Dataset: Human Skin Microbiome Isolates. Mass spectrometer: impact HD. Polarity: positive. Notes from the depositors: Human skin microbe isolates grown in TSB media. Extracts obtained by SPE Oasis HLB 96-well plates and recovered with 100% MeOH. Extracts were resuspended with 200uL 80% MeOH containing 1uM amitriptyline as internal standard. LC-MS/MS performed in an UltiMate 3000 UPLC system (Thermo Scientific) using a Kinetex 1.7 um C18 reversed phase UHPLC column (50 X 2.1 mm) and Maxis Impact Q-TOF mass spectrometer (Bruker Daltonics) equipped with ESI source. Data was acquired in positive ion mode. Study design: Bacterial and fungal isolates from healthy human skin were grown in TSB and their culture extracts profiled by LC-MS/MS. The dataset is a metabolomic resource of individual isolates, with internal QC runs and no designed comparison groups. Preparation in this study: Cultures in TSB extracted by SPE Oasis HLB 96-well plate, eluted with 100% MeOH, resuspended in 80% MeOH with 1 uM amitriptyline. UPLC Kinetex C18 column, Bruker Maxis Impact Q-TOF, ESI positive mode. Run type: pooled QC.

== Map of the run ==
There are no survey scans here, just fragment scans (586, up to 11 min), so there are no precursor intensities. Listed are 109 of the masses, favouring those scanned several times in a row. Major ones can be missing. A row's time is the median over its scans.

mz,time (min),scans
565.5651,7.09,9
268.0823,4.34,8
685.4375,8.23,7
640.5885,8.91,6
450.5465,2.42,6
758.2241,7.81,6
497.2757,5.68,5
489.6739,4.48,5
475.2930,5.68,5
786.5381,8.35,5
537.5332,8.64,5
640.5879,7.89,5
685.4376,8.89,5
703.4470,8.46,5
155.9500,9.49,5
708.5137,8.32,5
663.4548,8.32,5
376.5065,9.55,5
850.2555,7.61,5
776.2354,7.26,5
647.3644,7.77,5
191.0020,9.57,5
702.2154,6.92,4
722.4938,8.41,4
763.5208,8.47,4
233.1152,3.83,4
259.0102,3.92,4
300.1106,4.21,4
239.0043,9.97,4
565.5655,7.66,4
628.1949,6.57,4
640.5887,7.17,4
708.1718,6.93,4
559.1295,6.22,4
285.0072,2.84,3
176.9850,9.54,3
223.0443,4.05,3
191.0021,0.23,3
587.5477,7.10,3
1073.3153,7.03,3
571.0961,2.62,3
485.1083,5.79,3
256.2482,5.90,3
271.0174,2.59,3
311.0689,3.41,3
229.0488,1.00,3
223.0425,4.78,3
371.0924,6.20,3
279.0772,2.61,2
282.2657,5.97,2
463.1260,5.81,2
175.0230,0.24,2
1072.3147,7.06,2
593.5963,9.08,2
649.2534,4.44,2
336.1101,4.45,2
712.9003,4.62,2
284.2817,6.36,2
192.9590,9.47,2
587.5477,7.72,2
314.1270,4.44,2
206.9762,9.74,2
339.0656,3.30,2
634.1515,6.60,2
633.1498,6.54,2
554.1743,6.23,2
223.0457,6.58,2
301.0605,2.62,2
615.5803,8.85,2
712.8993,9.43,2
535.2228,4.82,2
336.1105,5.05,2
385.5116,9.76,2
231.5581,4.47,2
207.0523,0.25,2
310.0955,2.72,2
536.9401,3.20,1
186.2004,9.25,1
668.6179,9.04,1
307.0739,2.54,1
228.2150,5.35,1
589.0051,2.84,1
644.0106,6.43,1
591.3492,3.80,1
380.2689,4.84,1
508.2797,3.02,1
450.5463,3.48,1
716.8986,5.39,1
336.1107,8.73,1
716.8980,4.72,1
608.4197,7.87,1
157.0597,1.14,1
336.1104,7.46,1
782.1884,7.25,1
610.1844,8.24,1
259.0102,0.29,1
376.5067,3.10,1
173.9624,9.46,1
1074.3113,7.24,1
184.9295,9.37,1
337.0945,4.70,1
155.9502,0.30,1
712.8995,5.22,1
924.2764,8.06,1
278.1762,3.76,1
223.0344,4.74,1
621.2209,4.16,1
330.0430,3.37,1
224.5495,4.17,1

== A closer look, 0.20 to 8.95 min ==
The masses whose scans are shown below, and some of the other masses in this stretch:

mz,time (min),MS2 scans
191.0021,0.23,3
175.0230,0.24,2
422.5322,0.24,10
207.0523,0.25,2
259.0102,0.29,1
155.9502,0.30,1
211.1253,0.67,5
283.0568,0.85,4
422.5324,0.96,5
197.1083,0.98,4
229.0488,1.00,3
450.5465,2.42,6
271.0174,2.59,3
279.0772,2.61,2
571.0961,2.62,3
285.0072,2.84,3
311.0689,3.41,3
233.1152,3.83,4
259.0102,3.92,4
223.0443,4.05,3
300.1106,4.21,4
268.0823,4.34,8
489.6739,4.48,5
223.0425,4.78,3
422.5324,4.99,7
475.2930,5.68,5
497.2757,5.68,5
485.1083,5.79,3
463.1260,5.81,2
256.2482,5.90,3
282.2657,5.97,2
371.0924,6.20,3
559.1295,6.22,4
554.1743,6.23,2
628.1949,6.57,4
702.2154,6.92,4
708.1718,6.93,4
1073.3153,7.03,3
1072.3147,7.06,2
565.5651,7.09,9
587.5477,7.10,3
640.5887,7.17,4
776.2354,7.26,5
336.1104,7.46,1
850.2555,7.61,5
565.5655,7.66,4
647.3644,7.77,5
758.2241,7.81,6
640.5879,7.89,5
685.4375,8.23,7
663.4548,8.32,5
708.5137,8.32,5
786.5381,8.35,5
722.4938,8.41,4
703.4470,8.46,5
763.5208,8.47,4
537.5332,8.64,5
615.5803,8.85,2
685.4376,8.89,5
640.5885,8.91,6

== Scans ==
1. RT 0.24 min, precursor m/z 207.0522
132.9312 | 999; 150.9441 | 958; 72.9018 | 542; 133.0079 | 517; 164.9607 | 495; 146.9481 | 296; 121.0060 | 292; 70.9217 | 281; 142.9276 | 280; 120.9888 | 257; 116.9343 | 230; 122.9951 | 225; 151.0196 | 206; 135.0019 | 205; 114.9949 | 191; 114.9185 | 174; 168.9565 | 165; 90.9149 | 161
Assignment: No confident formula. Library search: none.

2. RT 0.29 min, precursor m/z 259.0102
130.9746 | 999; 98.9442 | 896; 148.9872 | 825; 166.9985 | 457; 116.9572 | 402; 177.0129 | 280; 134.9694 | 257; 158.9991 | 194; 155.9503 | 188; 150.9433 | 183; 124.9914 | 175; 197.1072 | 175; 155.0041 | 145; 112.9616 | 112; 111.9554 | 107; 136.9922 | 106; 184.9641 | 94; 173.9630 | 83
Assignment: Reads as inorganic or metal-containing ion. Confidence 0.80.

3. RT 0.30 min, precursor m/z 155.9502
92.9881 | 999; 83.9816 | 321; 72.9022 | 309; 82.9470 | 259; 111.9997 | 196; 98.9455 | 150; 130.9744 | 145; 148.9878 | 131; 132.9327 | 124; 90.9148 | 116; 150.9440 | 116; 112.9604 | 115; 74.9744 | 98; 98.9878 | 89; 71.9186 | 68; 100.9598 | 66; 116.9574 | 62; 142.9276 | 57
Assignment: Reads as inorganic or metal-containing ion. Confidence 0.80.

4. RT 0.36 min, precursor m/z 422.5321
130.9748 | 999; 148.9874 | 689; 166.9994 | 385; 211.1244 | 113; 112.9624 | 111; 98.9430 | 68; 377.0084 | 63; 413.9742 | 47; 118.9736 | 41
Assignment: Reads as inorganic or metal-containing ion. Confidence 0.80.

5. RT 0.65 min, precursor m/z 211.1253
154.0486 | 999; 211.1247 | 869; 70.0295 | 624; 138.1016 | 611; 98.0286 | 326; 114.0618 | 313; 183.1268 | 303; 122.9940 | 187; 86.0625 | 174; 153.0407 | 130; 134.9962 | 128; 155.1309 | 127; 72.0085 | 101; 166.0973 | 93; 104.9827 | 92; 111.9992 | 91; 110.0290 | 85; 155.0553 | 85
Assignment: No confident formula. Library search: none.

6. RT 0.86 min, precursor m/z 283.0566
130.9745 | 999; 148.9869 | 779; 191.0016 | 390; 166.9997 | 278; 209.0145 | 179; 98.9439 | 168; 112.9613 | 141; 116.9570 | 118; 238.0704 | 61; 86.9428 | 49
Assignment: Reads as inorganic or metal-containing ion. Confidence 0.80.

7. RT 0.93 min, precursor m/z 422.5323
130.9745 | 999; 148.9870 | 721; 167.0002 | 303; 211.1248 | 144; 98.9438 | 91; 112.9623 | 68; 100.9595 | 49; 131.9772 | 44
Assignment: Reads as inorganic or metal-containing ion. Confidence 0.80.

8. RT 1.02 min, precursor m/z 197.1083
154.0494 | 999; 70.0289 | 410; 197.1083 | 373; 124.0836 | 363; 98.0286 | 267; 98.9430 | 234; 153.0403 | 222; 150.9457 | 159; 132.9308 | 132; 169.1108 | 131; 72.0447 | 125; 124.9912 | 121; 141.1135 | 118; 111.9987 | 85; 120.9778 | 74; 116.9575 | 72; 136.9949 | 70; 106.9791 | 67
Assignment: No confident formula. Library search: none.

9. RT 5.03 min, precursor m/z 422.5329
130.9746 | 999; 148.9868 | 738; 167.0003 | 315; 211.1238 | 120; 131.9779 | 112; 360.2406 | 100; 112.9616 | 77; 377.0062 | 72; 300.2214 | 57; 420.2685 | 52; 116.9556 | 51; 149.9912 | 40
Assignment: Reads as inorganic or metal-containing ion. Confidence 0.80.

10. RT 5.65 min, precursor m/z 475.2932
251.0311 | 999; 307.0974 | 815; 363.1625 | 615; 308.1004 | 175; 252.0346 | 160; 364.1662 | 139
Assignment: Best ion formula, uncertain: C26H35N8O+. Another ion of the same compound would help confirm this. Much of the strong signal is not assigned to this ion.

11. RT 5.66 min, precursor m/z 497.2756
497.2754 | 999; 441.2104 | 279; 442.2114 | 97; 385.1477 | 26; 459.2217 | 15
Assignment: Best ion formula, uncertain: C26H34N8NaO+. This scan alone may not settle the call.

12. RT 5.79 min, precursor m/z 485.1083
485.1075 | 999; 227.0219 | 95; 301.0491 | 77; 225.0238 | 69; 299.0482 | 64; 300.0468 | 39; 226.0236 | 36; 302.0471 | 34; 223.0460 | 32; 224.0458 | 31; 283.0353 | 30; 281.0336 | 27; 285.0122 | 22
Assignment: Reads as siloxane background ion. This scan alone may not settle the call. Confidence 0.93.

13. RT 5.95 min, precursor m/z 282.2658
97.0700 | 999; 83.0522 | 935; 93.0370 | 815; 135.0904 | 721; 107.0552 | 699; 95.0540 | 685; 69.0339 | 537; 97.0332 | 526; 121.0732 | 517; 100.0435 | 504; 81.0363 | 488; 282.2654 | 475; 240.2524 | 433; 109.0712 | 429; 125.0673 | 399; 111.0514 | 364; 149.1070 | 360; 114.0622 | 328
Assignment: No confident formula. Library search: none.

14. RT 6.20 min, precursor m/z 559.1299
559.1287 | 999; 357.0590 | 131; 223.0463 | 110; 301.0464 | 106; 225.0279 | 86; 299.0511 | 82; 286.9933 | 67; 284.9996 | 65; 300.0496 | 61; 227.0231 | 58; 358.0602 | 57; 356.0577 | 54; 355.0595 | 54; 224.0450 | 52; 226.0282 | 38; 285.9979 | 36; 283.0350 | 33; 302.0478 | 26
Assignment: Best ion formula, uncertain: C26H25ClN6NaO3S+. This scan alone may not settle the call. Confidence 0.69.
Peak assignments: 223.0463 C6H9ClN6Na+; 285.9979 C9H4ClN6NaO2+•; 357.0590 C22H13O3S+; 559.1287 C26H25ClN6NaO3S+ (precursor)
Structure candidates for C26H25ClN6O3S [M+Na]+, most likely first: N#CCCN(C1CCCC1)S(=O)(=O)c1ccc(Nc2ncc3c(n2)-c2ccc(Cl)cc2NC(=O)C3)cc1 0.08; [C-]#[N+]CCN(C1CCCC1)S(=O)(=O)c1ccc(Nc2ncc3c(n2)-c2ccc(Cl)cc2NC(=O)C3)cc1 0.03; not listed 0.89

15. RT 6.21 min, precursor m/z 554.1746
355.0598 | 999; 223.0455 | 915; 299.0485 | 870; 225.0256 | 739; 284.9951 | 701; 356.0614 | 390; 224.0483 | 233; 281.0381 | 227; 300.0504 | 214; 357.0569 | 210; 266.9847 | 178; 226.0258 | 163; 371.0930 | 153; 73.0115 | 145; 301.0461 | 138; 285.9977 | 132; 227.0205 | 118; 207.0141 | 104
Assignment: Best ion formula, uncertain: C26H29ClN7O3S+. Another ion of the same compound would help confirm this. Confidence 0.64.
Peak assignments: 73.0115 C3H5S+; 225.0256 C10H10ClN2S+; 226.0258 C10H9ClNO3+; 284.9951 C8H6ClN6O2S+

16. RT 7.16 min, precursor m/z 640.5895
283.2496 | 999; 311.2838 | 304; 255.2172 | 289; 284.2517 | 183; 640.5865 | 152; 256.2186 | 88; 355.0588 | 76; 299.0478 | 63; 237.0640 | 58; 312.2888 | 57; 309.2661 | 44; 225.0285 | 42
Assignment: Best ion formula, uncertain: C39H78NO5+.

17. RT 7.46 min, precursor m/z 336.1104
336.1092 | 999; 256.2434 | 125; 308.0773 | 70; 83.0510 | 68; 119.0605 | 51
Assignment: Best ion formula, uncertain: C17H14N5O3+. This scan alone may not settle the call.

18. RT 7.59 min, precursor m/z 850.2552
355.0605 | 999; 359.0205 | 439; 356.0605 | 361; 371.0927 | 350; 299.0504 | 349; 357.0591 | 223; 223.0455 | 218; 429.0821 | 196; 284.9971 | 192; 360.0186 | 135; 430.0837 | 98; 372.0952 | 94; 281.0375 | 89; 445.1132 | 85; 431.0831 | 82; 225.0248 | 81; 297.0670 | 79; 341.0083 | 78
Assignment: Best ion formula, uncertain: C42H44NO18+. Another ion of the same compound would help confirm this. Confidence 0.81.
Peak assignments: 223.0455 C7H11O8+; 225.0248 C6H9O9+; 284.9971 C6H7NO12+•; 356.0605 C14H14NO10+; 360.0186 C12H10NO12+; 371.0927 C23H15O5+; 429.0821 C21H17O10+; 431.0831 C17H19O13+; 445.1132 C22H21O10+

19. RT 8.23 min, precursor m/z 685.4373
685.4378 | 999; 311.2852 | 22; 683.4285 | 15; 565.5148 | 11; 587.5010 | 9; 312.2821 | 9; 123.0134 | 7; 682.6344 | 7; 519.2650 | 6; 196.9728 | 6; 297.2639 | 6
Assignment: The ion is C42H63NaO4P+. Another ion of the same compound would help confirm this.

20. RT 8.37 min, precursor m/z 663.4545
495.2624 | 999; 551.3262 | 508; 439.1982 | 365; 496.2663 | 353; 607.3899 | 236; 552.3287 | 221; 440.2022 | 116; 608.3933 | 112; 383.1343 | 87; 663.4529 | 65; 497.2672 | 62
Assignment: The ion is C42H64O4P+. This scan alone may not settle the call.

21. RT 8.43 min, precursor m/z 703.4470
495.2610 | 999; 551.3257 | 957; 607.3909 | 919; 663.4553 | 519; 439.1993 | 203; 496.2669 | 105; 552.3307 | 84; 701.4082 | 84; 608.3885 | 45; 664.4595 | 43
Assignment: Best ion formula, uncertain: C42H65NaO5P+. Confidence 0.87.
Peak assignments: 439.1993 C24H33NaO4P+; 551.3257 C32H49NaO4P+; 607.3909 C38H56O4P+; 663.4553 C42H64O4P+

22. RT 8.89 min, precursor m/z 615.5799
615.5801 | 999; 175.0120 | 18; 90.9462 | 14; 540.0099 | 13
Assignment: Reads as inorganic or metal-containing ion. This scan alone may not settle the call. Confidence 0.78.

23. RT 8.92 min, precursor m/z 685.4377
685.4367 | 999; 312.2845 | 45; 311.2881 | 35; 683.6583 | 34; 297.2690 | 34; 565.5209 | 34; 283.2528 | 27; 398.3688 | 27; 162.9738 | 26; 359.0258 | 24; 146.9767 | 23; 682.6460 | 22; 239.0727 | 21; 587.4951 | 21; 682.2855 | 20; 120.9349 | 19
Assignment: Best ion formula, uncertain: C42H63NaO4P+. Another ion of the same compound would help confirm this.

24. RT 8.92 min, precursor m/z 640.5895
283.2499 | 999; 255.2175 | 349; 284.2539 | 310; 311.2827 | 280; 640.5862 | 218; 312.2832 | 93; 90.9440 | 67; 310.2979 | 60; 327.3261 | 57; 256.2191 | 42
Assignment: Best ion formula, uncertain: C39H78NO5+. Confidence 0.69.
Peak assignments: 327.3261 C21H43O2+; 640.5862 C39H78NO5+ (precursor)

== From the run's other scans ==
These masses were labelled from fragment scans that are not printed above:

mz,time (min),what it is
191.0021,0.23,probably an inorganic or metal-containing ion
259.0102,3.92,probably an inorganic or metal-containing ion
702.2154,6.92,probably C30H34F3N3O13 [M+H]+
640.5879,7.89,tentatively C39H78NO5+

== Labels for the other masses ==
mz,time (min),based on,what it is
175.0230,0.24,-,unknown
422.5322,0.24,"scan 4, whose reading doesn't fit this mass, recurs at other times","unknown (perhaps background, or a peak's tail)"
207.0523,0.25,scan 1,unknown
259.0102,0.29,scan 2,probably an inorganic or metal-containing ion
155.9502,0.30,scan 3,probably an inorganic or metal-containing ion
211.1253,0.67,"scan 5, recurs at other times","unknown (perhaps background, or a peak's tail)"
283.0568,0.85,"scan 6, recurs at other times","probably an inorganic or metal-containing ion (perhaps background, or a peak's tail)"
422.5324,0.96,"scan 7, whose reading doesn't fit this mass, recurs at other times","unknown (perhaps background, or a peak's tail)"
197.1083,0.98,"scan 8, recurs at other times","unknown (perhaps background, or a peak's tail)"
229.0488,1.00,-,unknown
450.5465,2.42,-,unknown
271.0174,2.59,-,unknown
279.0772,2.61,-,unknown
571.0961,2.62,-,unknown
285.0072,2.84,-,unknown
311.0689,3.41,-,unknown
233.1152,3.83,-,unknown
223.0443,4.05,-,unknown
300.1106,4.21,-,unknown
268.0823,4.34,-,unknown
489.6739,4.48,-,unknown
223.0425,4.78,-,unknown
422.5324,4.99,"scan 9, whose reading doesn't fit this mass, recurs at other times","unknown (perhaps background, or a peak's tail)"
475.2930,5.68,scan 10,tentatively C26H35N8O+ (the spectrum may be mixed)
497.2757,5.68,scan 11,tentatively C26H34N8NaO+
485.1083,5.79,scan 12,probably a siloxane background ion
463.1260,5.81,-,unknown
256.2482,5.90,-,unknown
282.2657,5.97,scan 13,unknown
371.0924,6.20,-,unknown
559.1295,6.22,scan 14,tentatively C26H25ClN6NaO3S+
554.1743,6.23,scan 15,tentatively C26H29ClN7O3S+
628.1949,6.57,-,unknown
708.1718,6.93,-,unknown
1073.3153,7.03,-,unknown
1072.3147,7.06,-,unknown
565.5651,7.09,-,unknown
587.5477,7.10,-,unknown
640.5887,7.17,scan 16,tentatively C39H78NO5+
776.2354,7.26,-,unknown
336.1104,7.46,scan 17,tentatively C17H14N5O3+
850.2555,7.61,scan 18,tentatively C42H44NO18+
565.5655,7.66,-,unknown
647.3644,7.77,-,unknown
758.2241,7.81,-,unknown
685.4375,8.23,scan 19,probably C42H63NaO4P+
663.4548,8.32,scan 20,probably C42H64O4P+
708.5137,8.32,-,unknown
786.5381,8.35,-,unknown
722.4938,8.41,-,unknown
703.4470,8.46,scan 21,tentatively C42H65NaO5P+
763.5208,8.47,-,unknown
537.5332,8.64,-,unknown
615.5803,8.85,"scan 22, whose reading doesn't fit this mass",unknown
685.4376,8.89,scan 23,tentatively C42H63NaO4P+
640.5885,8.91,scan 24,tentatively C39H78NO5+